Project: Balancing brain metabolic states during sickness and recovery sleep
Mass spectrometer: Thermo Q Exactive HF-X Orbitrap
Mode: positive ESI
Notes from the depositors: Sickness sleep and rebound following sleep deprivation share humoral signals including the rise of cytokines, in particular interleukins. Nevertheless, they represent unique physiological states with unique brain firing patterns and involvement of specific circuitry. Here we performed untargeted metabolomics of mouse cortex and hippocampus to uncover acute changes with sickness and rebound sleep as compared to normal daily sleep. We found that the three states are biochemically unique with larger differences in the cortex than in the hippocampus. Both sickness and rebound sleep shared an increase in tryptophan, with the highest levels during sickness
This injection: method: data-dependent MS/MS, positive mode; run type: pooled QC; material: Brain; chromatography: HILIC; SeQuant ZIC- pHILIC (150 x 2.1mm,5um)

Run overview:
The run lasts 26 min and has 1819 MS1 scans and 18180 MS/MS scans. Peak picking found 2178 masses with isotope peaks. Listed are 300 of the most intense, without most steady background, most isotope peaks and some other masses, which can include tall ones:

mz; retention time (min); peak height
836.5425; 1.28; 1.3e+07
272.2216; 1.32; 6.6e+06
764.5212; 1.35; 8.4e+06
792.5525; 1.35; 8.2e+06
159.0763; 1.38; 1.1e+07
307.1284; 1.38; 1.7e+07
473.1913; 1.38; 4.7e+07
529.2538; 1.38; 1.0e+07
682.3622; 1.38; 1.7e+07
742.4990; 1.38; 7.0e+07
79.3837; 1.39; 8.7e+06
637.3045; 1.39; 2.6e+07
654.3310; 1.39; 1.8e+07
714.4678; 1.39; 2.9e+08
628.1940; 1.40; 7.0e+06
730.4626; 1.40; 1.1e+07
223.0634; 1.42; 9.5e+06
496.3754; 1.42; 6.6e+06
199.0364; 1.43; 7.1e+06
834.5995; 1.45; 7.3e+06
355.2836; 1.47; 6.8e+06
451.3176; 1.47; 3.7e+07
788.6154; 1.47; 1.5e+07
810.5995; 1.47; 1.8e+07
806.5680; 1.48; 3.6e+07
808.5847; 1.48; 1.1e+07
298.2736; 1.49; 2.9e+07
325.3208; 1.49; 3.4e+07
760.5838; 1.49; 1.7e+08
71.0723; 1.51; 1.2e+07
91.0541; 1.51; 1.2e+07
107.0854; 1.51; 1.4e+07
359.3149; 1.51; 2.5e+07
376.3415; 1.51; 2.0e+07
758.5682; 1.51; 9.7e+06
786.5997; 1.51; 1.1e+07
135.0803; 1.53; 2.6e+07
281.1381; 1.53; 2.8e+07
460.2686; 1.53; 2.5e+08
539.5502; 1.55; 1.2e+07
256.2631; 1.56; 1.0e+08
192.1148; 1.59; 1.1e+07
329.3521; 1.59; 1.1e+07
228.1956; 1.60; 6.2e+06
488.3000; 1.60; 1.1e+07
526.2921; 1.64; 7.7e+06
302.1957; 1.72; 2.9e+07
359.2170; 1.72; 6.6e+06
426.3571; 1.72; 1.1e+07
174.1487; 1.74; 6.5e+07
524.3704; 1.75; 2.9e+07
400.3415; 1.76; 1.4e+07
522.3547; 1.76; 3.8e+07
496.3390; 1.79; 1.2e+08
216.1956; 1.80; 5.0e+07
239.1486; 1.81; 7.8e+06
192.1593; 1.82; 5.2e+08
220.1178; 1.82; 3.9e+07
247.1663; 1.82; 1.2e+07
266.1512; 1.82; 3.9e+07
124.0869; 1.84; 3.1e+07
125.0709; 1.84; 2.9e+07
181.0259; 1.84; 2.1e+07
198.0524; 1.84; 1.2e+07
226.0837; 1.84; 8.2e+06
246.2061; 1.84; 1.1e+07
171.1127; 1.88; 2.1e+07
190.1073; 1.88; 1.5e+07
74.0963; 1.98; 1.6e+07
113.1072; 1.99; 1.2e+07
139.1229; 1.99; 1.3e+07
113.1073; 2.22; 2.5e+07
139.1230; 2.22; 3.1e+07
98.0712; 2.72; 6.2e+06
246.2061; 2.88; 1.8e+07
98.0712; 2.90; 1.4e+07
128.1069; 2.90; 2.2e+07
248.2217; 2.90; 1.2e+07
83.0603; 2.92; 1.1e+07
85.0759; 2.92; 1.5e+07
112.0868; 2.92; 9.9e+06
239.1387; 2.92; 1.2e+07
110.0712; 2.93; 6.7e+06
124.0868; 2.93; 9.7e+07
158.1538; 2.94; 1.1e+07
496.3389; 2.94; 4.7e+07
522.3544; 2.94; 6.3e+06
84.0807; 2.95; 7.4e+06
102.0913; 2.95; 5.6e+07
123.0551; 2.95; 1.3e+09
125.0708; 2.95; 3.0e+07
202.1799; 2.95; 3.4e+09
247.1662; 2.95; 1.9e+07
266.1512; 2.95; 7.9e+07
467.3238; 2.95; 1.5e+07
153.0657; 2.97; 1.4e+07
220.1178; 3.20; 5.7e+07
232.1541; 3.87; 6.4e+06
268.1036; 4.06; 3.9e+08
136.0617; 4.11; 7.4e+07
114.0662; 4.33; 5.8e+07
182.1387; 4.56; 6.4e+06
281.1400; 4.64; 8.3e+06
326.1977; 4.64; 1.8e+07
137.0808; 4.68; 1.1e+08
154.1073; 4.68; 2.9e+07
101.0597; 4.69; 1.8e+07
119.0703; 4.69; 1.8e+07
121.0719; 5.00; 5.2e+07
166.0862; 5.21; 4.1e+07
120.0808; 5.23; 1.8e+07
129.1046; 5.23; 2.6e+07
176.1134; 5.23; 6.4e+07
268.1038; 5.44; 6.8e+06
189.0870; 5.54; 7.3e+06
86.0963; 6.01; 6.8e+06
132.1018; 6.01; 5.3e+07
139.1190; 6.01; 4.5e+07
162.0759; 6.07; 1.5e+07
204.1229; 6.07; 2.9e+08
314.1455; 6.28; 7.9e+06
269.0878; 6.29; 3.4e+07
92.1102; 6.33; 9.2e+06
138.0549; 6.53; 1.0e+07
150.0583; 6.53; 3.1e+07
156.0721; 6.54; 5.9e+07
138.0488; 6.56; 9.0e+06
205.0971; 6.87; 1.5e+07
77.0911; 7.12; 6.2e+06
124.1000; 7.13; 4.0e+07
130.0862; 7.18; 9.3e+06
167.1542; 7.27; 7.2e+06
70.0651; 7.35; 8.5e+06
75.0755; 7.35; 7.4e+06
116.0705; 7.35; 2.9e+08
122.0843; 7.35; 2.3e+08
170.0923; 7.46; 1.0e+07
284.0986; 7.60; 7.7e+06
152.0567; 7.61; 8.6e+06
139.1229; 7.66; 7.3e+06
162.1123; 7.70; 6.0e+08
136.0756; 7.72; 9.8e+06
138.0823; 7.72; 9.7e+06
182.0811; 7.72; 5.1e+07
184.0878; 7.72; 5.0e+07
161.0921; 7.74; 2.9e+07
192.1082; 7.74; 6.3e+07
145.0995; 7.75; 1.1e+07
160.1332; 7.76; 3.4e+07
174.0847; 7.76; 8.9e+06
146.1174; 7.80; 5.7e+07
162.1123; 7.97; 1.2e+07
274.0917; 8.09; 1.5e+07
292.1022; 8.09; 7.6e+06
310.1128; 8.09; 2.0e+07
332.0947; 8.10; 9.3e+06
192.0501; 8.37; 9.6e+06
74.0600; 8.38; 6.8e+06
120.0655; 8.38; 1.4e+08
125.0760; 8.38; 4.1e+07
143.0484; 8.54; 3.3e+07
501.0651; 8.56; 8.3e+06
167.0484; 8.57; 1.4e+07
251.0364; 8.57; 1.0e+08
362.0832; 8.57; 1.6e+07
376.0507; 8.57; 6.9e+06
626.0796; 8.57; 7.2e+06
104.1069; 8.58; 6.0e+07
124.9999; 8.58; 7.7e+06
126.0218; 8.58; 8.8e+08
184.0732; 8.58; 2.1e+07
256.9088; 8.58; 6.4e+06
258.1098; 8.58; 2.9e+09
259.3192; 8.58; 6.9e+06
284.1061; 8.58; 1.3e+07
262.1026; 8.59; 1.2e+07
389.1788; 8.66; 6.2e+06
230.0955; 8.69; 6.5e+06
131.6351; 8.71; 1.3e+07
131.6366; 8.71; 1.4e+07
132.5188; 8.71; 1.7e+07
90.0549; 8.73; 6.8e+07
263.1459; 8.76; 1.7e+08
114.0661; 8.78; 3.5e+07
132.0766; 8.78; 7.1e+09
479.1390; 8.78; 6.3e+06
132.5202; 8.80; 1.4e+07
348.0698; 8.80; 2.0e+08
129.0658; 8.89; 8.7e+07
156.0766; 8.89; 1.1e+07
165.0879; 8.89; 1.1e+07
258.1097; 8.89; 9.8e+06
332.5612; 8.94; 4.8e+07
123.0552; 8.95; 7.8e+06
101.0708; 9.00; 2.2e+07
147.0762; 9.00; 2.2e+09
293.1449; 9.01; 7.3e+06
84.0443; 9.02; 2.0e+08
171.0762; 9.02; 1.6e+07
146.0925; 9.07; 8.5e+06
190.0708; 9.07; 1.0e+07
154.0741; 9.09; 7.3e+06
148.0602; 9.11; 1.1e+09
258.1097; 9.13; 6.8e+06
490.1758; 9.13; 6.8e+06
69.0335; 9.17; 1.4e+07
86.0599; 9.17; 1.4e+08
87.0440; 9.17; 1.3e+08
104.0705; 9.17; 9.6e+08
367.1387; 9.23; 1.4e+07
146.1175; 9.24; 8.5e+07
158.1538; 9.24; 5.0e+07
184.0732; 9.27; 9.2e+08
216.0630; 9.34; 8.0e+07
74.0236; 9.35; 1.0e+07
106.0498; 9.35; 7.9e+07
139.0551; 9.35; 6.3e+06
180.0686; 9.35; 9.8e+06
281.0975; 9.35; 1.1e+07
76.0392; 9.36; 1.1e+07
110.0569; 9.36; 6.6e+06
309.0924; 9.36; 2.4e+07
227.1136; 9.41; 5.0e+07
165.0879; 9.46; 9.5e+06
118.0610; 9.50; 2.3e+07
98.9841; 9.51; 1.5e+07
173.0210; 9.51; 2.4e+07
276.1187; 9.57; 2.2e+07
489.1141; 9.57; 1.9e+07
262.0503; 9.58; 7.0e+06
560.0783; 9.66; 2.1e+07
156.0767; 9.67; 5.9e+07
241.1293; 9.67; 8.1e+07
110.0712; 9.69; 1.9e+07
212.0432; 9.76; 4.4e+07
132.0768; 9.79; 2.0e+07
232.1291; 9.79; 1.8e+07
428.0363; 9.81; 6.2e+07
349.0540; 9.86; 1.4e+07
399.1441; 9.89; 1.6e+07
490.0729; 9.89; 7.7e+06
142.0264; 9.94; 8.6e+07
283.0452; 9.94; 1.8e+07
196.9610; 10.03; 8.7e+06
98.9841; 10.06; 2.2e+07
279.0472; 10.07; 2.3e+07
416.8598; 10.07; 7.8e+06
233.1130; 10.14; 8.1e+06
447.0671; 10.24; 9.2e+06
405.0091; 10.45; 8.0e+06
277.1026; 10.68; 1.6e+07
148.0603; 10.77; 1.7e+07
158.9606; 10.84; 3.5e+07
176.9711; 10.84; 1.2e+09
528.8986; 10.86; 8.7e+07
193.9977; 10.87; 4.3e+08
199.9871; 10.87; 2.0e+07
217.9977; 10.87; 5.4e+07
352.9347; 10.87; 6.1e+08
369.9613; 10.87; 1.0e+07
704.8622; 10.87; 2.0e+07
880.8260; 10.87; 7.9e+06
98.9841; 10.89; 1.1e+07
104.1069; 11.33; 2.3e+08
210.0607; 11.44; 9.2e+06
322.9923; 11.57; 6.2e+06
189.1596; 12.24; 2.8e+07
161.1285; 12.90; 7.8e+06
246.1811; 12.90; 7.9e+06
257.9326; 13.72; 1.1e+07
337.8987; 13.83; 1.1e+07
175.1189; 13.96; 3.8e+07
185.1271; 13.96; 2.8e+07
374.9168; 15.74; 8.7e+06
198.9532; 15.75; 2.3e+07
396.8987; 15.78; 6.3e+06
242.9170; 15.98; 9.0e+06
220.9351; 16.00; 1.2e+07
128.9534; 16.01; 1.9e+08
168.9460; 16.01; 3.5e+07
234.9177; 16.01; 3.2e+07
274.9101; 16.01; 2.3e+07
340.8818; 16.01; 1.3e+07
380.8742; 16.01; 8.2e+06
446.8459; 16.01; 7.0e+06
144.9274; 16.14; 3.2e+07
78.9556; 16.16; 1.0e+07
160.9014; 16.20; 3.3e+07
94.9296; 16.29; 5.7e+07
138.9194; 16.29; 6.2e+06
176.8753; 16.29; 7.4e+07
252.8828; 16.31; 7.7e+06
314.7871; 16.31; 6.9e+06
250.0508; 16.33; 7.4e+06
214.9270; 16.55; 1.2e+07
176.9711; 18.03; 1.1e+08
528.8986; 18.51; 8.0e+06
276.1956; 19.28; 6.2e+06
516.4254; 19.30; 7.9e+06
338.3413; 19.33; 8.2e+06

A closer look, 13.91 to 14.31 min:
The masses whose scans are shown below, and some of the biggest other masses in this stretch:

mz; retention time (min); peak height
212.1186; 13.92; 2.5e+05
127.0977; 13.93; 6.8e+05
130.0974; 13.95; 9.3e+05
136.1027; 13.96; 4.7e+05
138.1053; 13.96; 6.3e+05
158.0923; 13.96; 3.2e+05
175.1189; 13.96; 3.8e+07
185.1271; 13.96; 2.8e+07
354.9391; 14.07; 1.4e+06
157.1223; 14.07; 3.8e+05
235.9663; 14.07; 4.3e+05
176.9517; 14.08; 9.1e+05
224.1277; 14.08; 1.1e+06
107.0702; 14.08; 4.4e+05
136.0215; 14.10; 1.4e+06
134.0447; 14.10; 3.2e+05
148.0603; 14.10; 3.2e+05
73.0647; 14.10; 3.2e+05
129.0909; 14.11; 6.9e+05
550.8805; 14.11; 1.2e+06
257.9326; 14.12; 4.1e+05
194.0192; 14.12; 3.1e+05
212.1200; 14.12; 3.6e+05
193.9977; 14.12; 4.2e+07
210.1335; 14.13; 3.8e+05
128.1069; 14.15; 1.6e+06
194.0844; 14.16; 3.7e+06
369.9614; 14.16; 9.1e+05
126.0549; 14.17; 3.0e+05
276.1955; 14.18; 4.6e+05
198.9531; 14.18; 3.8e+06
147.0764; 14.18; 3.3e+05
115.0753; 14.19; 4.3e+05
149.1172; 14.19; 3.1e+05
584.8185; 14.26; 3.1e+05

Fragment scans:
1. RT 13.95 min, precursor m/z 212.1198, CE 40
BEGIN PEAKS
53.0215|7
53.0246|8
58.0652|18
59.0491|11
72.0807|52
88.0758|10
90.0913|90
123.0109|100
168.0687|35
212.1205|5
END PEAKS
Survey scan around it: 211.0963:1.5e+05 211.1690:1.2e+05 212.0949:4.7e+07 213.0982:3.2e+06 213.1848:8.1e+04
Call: Fragments with one fitting formula: 72.0807 C4H10N+, 58.0652 C3H8N+. The spectrum may be mixed.

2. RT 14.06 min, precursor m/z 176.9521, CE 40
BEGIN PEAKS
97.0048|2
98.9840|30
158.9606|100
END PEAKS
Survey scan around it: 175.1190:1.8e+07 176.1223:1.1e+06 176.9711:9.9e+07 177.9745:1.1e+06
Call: Likely inorganic or metal-containing ion. (p = 0.80) The spectrum may be mixed.

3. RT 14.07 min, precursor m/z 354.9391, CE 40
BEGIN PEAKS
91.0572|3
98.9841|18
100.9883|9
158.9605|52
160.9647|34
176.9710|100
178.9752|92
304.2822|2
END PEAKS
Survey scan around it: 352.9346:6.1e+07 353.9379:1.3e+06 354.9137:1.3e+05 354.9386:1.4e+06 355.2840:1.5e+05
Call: Likely inorganic or metal-containing ion. (p = 0.80)

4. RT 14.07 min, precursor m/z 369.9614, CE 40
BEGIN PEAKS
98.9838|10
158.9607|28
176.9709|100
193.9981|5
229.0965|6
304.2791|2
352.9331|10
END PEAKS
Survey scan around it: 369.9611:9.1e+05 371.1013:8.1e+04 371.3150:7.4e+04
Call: Likely inorganic or metal-containing ion. (p = 0.80)

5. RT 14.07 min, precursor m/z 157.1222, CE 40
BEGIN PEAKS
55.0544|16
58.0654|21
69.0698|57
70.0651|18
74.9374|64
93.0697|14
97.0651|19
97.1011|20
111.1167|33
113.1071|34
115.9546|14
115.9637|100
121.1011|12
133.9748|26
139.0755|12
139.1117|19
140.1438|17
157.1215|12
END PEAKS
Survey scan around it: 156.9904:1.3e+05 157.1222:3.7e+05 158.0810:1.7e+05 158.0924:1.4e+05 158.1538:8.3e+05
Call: Neutral losses: H2O to 139.1117, 2 H2O to 121.1011, CH2O2 to 111.1167, C2H4O2 to 97.1011. Fragments with one fitting formula: 139.1117 C9H15O+, 113.1071 C6H13N2+, 111.1167 C8H15+, 97.1011 C7H13+, 69.0698 C5H9+.

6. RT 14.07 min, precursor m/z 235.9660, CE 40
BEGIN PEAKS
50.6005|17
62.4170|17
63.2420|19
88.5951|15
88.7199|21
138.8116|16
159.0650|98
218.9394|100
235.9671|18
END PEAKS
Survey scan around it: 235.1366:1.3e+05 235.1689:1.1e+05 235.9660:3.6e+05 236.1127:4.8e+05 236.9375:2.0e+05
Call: Likely inorganic or metal-containing ion. (p = 0.80) The spectrum may be mixed.

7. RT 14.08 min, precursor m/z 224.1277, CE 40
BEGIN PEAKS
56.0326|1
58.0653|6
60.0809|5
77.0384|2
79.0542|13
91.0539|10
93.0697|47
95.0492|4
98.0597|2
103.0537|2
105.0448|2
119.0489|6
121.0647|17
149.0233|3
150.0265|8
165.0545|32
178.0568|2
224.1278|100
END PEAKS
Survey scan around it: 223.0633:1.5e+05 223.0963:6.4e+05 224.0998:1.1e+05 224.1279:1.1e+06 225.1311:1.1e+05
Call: The ion is C12H18NO3+. (p = 1.00).
Candidates for C12H18NO3 [M]+, with the chance of each:
  0.10 tyrosine betaine, C[N+](C)(C)C(Cc1ccc(O)cc1)C(=O)O
  0.05 C[N+](C)(C)CC(OC(=O)O)c1ccccc1 (in silico)
  0.85 none of these

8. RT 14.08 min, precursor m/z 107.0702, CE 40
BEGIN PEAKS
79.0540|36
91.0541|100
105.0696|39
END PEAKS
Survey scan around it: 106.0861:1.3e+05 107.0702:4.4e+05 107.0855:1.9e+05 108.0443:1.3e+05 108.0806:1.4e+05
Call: Likely formula C4H10O3 ([M+H]+, ion C4H11O3+). Some main peaks are unassigned, so the spectrum may be mixed.

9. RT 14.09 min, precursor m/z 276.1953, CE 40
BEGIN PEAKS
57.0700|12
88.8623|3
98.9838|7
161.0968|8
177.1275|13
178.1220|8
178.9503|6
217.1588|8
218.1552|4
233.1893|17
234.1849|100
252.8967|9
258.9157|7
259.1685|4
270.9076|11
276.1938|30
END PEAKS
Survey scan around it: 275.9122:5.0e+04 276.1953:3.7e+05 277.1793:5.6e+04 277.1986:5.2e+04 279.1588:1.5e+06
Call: The ion is C17H26NO2+. (p = 0.93).
Candidates for C17H25NO2 [M+H]+, with the chance of each:
  0.10 CC(C)(C)c1cc(C2CC(=O)N2)cc(C(C)(C)C)c1O (in silico)
  0.03 3-(3,5-ditert-butyl-2-hydroxyphenyl)prop-2-enamide, CC(C)(C)c1cc(C=CC(N)=O)c(O)c(C(C)(C)C)c1
  0.87 none of these

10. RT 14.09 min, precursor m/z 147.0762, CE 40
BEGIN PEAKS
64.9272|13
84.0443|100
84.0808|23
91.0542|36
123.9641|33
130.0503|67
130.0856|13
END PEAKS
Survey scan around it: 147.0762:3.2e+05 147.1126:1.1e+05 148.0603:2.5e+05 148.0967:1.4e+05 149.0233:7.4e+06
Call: Neutral losses: NH3 to 130.0503. Fragments with one fitting formula: 130.0503 C5H8NO3+, 84.0808 C5H10N+, 84.0443 C4H6NO+.

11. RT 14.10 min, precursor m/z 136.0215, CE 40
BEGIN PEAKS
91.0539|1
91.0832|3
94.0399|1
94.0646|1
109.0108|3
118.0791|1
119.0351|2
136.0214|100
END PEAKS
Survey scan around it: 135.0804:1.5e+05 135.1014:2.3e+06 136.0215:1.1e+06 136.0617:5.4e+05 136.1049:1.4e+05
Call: Neutral losses: HCN to 109.0108. Best ion formula, uncertain: C7H6NS+. A better scan would help confirm this.

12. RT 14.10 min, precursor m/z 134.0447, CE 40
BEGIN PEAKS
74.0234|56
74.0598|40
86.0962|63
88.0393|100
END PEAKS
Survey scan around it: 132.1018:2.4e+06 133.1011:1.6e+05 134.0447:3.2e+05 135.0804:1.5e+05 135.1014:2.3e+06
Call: Neutral losses: CH2O2 to 88.0393, C2H4O2 to 74.0234. Likely formula C4H7NO4 ([M+H]+, ion C4H8NO4+). (p = 0.82).
Candidates for C4H7NO4 [M+H]+, with the chance of each:
  0.48 Aspartic acid, NC(CC(=O)O)C(=O)O
  0.52 none of these

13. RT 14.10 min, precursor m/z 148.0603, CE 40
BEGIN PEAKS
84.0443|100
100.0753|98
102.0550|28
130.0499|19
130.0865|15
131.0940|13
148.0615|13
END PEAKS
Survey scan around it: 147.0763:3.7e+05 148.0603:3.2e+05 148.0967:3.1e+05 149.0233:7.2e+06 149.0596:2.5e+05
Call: Neutral losses: CH2O2 + H2O to 84.0443. [M+H]+ of C5H9NO4; probably glutamic acid, NC(CCC(=O)O)C(=O)O or a near isomer. (p = 0.72) Class: Carboxylic acids and derivatives. The spectrum may be mixed.
Candidates for C5H9NO4 [M+H]+, with the chance of each:
  0.44 glutamic acid, NC(CCC(=O)O)C(=O)O
  0.56 none of these

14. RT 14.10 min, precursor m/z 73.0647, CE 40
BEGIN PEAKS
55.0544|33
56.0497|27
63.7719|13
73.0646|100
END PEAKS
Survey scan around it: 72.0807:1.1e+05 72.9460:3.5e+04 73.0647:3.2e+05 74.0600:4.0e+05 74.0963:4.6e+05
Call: Neutral losses: H2O to 55.0544. Likely formula C4H8O ([M+H]+, ion C4H9O+).

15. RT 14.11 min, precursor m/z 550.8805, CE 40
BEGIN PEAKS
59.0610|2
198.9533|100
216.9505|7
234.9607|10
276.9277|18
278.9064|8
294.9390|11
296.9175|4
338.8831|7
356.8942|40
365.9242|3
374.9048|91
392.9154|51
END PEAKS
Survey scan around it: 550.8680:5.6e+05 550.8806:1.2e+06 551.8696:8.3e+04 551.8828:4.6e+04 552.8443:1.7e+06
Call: Likely inorganic or metal-containing ion. (p = 0.80)

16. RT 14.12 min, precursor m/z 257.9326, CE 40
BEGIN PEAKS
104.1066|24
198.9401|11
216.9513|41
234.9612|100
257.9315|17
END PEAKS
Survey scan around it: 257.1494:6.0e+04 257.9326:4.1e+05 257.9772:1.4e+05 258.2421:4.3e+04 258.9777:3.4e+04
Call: Likely inorganic or metal-containing ion. (p = 0.80)

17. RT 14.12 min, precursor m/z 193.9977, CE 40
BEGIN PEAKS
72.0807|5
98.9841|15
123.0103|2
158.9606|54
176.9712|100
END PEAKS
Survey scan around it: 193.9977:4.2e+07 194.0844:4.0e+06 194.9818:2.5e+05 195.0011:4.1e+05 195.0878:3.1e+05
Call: Neutral losses: NH3 to 176.9712, H2O + NH3 to 158.9606. [M+NH4]+ of CH6O6P2, probably Medronic acid, O=P(O)(O)CP(=O)(O)O. (p = 0.80). Class: Organic phosphonic acids and derivatives.
Candidates for CH6O6P2 [M+NH4]+, with the chance of each:
  0.80 Medronic acid, O=P(O)(O)CP(=O)(O)O
  0.20 none of these

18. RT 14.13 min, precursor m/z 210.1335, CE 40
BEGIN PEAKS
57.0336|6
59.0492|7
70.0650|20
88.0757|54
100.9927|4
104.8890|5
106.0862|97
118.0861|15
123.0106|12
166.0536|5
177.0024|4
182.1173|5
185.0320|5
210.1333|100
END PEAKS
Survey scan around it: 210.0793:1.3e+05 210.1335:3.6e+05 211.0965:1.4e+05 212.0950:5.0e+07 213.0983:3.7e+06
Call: [M+H]+ of C8H19NO5; probably bis-tris, OCCN(CCO)C(CO)(CO)CO or a near isomer. (p = 0.80). Class: Organonitrogen compounds.
Candidates for C8H19NO5 [M+H]+, with the chance of each:
  0.43 bis-tris, OCCN(CCO)C(CO)(CO)CO
  0.57 none of these

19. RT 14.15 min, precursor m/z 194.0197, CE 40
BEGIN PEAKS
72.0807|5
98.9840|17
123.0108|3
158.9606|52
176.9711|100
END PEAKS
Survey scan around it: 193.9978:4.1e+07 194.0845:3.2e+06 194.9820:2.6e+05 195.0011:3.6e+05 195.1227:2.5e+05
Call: Likely inorganic or metal-containing ion. (p = 0.80) The spectrum may be mixed.

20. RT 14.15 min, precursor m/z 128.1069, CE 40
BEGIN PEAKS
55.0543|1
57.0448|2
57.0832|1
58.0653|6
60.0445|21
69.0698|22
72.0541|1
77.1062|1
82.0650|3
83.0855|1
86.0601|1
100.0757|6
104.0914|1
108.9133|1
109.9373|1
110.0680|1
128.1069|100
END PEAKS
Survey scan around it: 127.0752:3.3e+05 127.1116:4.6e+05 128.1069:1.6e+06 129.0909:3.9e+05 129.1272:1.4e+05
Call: The ion is C7H14NO+. (p = 1.00).
Candidates for C7H13NO [M+H]+, with the chance of each:
  0.17 N-cyclopentylacetamide, CC(=O)NC1CCCC1
  0.04 2,4,4-trimethyl-5,6-dihydro-1,3-oxazine, CC1=NC(C)(C)CCO1
  0.79 none of these

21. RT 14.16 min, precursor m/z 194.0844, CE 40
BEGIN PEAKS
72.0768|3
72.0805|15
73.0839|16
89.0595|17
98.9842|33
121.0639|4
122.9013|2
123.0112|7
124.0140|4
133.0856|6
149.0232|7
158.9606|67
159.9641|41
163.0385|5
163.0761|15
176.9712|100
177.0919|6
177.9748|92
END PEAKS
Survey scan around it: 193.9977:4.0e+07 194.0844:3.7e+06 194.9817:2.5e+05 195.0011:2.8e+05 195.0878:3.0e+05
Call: The ion is C7H16NO3S+. Another ion of the same compound would help confirm this. Some main peaks are unassigned, so the spectrum may be mixed. The spectrum may be mixed.

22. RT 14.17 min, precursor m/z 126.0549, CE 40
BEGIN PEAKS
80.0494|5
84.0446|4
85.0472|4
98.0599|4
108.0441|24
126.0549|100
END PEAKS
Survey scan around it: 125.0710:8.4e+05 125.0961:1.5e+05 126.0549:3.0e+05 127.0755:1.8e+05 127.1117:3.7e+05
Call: Likely formula C6H7NO2 ([M+H]+, ion C6H8NO2+). (p = 0.96)

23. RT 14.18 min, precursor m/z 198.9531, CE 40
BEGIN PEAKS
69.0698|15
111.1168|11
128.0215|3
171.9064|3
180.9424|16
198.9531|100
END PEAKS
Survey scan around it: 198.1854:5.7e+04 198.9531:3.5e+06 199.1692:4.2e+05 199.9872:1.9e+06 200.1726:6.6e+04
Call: Neutral losses: H2O to 180.9424. [M+Na]+ of CH6O6P2, probably Medronic acid, O=P(O)(O)CP(=O)(O)O.

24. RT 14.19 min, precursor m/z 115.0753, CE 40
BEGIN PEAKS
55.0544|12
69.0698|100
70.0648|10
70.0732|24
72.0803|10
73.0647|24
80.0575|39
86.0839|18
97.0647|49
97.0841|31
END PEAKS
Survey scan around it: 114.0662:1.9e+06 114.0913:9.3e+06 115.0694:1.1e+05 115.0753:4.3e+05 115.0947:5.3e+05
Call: Likely formula C6H10O2 ([M+H]+, ion C6H11O2+). (p = 1.00). Class: Lactones.
Candidates for C6H10O2 [M+H]+, with the chance of each:
  0.26 Caprolactone, O=C1CCCCCO1
  0.04 Hexane-2,5-dione, CC(=O)CCC(C)=O
  0.04 Gamma-Caprolactone, CCC1CCC(=O)O1
  0.04 3,4-hexanedione, CCC(=O)C(=O)CC
  0.62 none of these

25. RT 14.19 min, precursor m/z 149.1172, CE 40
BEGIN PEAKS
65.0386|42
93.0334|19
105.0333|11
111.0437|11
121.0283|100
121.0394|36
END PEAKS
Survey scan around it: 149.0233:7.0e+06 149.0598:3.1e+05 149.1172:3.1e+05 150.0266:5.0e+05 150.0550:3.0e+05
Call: Best ion formula, uncertain: C7H17O3+. The spectrum may be mixed.

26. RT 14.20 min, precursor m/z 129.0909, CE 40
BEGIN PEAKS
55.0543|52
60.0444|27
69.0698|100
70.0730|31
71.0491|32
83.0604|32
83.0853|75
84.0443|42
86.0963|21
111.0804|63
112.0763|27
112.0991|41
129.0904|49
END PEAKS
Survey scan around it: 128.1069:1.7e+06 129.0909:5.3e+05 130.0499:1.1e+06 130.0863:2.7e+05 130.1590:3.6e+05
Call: Neutral losses: H2O to 111.0804, CH2O2 to 83.0853, C2H4O2 to 69.0698. Fragments with one fitting formula: 111.0804 C7H11O+, 84.0443 C4H6NO+, 83.0853 C6H11+, 69.0698 C5H9+, 55.0543 C4H7+.

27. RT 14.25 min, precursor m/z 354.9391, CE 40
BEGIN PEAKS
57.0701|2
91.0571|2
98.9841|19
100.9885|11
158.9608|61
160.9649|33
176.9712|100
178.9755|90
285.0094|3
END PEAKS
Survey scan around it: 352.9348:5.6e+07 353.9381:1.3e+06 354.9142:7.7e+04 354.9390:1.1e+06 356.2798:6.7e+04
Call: Likely inorganic or metal-containing ion. (p = 0.80)

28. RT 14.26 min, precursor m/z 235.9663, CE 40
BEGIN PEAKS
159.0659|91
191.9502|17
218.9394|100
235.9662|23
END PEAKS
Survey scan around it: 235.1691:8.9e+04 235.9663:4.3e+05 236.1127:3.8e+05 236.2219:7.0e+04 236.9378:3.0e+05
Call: Likely inorganic or metal-containing ion. A better scan would help confirm this. (p = 0.78) The spectrum may be mixed.

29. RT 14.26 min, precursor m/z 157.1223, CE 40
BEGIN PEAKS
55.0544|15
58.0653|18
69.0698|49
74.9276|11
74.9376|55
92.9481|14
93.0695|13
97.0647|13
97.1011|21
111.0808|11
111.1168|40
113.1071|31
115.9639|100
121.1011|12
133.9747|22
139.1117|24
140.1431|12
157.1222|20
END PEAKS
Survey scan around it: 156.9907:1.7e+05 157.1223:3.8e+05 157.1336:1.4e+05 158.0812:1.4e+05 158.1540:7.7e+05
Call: Neutral losses: CH2O2 to 111.1168. Likely formula C9H16O2 ([M+H]+, ion C9H17O2+). Some main peaks are unassigned, so the spectrum may be mixed. The spectrum may be mixed.

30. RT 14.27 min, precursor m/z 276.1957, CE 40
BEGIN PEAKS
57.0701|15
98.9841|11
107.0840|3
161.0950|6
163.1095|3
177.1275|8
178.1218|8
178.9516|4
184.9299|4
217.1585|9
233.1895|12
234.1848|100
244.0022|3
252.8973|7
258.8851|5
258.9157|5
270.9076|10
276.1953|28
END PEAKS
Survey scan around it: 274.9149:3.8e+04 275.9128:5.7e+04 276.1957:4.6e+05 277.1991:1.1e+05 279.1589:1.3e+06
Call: The ion is C17H26NO2+. (p = 0.94)

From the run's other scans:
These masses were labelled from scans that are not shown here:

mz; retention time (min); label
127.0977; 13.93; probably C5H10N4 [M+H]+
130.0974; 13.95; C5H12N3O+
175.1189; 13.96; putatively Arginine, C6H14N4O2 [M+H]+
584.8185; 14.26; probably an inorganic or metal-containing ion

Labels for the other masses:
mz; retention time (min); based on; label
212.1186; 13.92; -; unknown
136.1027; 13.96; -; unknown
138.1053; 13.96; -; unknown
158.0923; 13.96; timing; probably [M+H-NH3]+ of the molecule that gives 175.1189 (putatively Arginine)
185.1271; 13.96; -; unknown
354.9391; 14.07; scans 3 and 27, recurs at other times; probably an inorganic or metal-containing ion (perhaps background, or a peak's tail)
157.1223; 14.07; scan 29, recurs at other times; probably C9H16O2 [M+H]+ (the spectrum may be mixed) (perhaps background, or a peak's tail)
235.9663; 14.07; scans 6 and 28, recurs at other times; probably an inorganic or metal-containing ion (perhaps background, or a peak's tail)
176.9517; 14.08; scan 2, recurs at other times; probably an inorganic or metal-containing ion (perhaps background, or a peak's tail)
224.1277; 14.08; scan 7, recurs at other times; C12H18NO3+ (perhaps background, or a peak's tail)
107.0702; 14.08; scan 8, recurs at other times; probably C4H10O3 [M+H]+ (the spectrum may be mixed) (perhaps background, or a peak's tail)
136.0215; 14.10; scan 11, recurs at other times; tentatively C7H6NS+ (perhaps background, or a peak's tail)
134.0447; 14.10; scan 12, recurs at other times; probably C4H7NO4 [M+H]+ (perhaps background, or a peak's tail)
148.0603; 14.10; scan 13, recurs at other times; likely glutamic acid or an isomer, C5H9NO4 [M+H]+ (the spectrum may be mixed) (perhaps background, or a peak's tail)
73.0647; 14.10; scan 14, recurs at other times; probably C4H8O [M+H]+ (perhaps background, or a peak's tail)
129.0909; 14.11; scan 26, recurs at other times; unknown (perhaps background, or a peak's tail)
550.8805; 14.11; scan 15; probably an inorganic or metal-containing ion
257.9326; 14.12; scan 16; probably an inorganic or metal-containing ion
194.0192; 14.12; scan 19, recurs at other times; probably an inorganic or metal-containing ion (perhaps background, or a peak's tail)
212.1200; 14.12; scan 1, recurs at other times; unknown (perhaps background, or a peak's tail)
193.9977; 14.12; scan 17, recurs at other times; likely Medronic acid, CH6O6P2 [M+NH4]+ (perhaps background, or a peak's tail)
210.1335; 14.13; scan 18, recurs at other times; likely bis-tris or an isomer, C8H19NO5 [M+H]+, usually a lab contaminant (perhaps background, or a peak's tail)
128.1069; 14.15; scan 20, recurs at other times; C7H14NO+ (perhaps background, or a peak's tail)
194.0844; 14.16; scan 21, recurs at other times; probably C7H16NO3S+ (the spectrum may be mixed) (perhaps background, or a peak's tail)
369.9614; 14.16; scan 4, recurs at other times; probably an inorganic or metal-containing ion (perhaps background, or a peak's tail)
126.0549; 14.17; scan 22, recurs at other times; probably C6H7NO2 [M+H]+ (perhaps background, or a peak's tail)
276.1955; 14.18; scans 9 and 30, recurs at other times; C17H26NO2+ (perhaps background, or a peak's tail)
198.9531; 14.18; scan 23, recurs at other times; likely Medronic acid, CH6O6P2 [M+Na]+ (perhaps background, or a peak's tail)
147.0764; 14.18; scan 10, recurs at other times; unknown (perhaps background, or a peak's tail)
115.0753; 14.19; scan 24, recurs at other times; probably C6H10O2 [M+H]+ (perhaps background, or a peak's tail)
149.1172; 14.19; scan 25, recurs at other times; tentatively C7H17O3+ (the spectrum may be mixed) (perhaps background, or a peak's tail)

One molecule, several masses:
- At 13.96 min, 2 masses probably come from one molecule, putatively Arginine (C6H14N4O2): 175.1189 [M+H]+ and 158.0923 [M+H-NH3]+.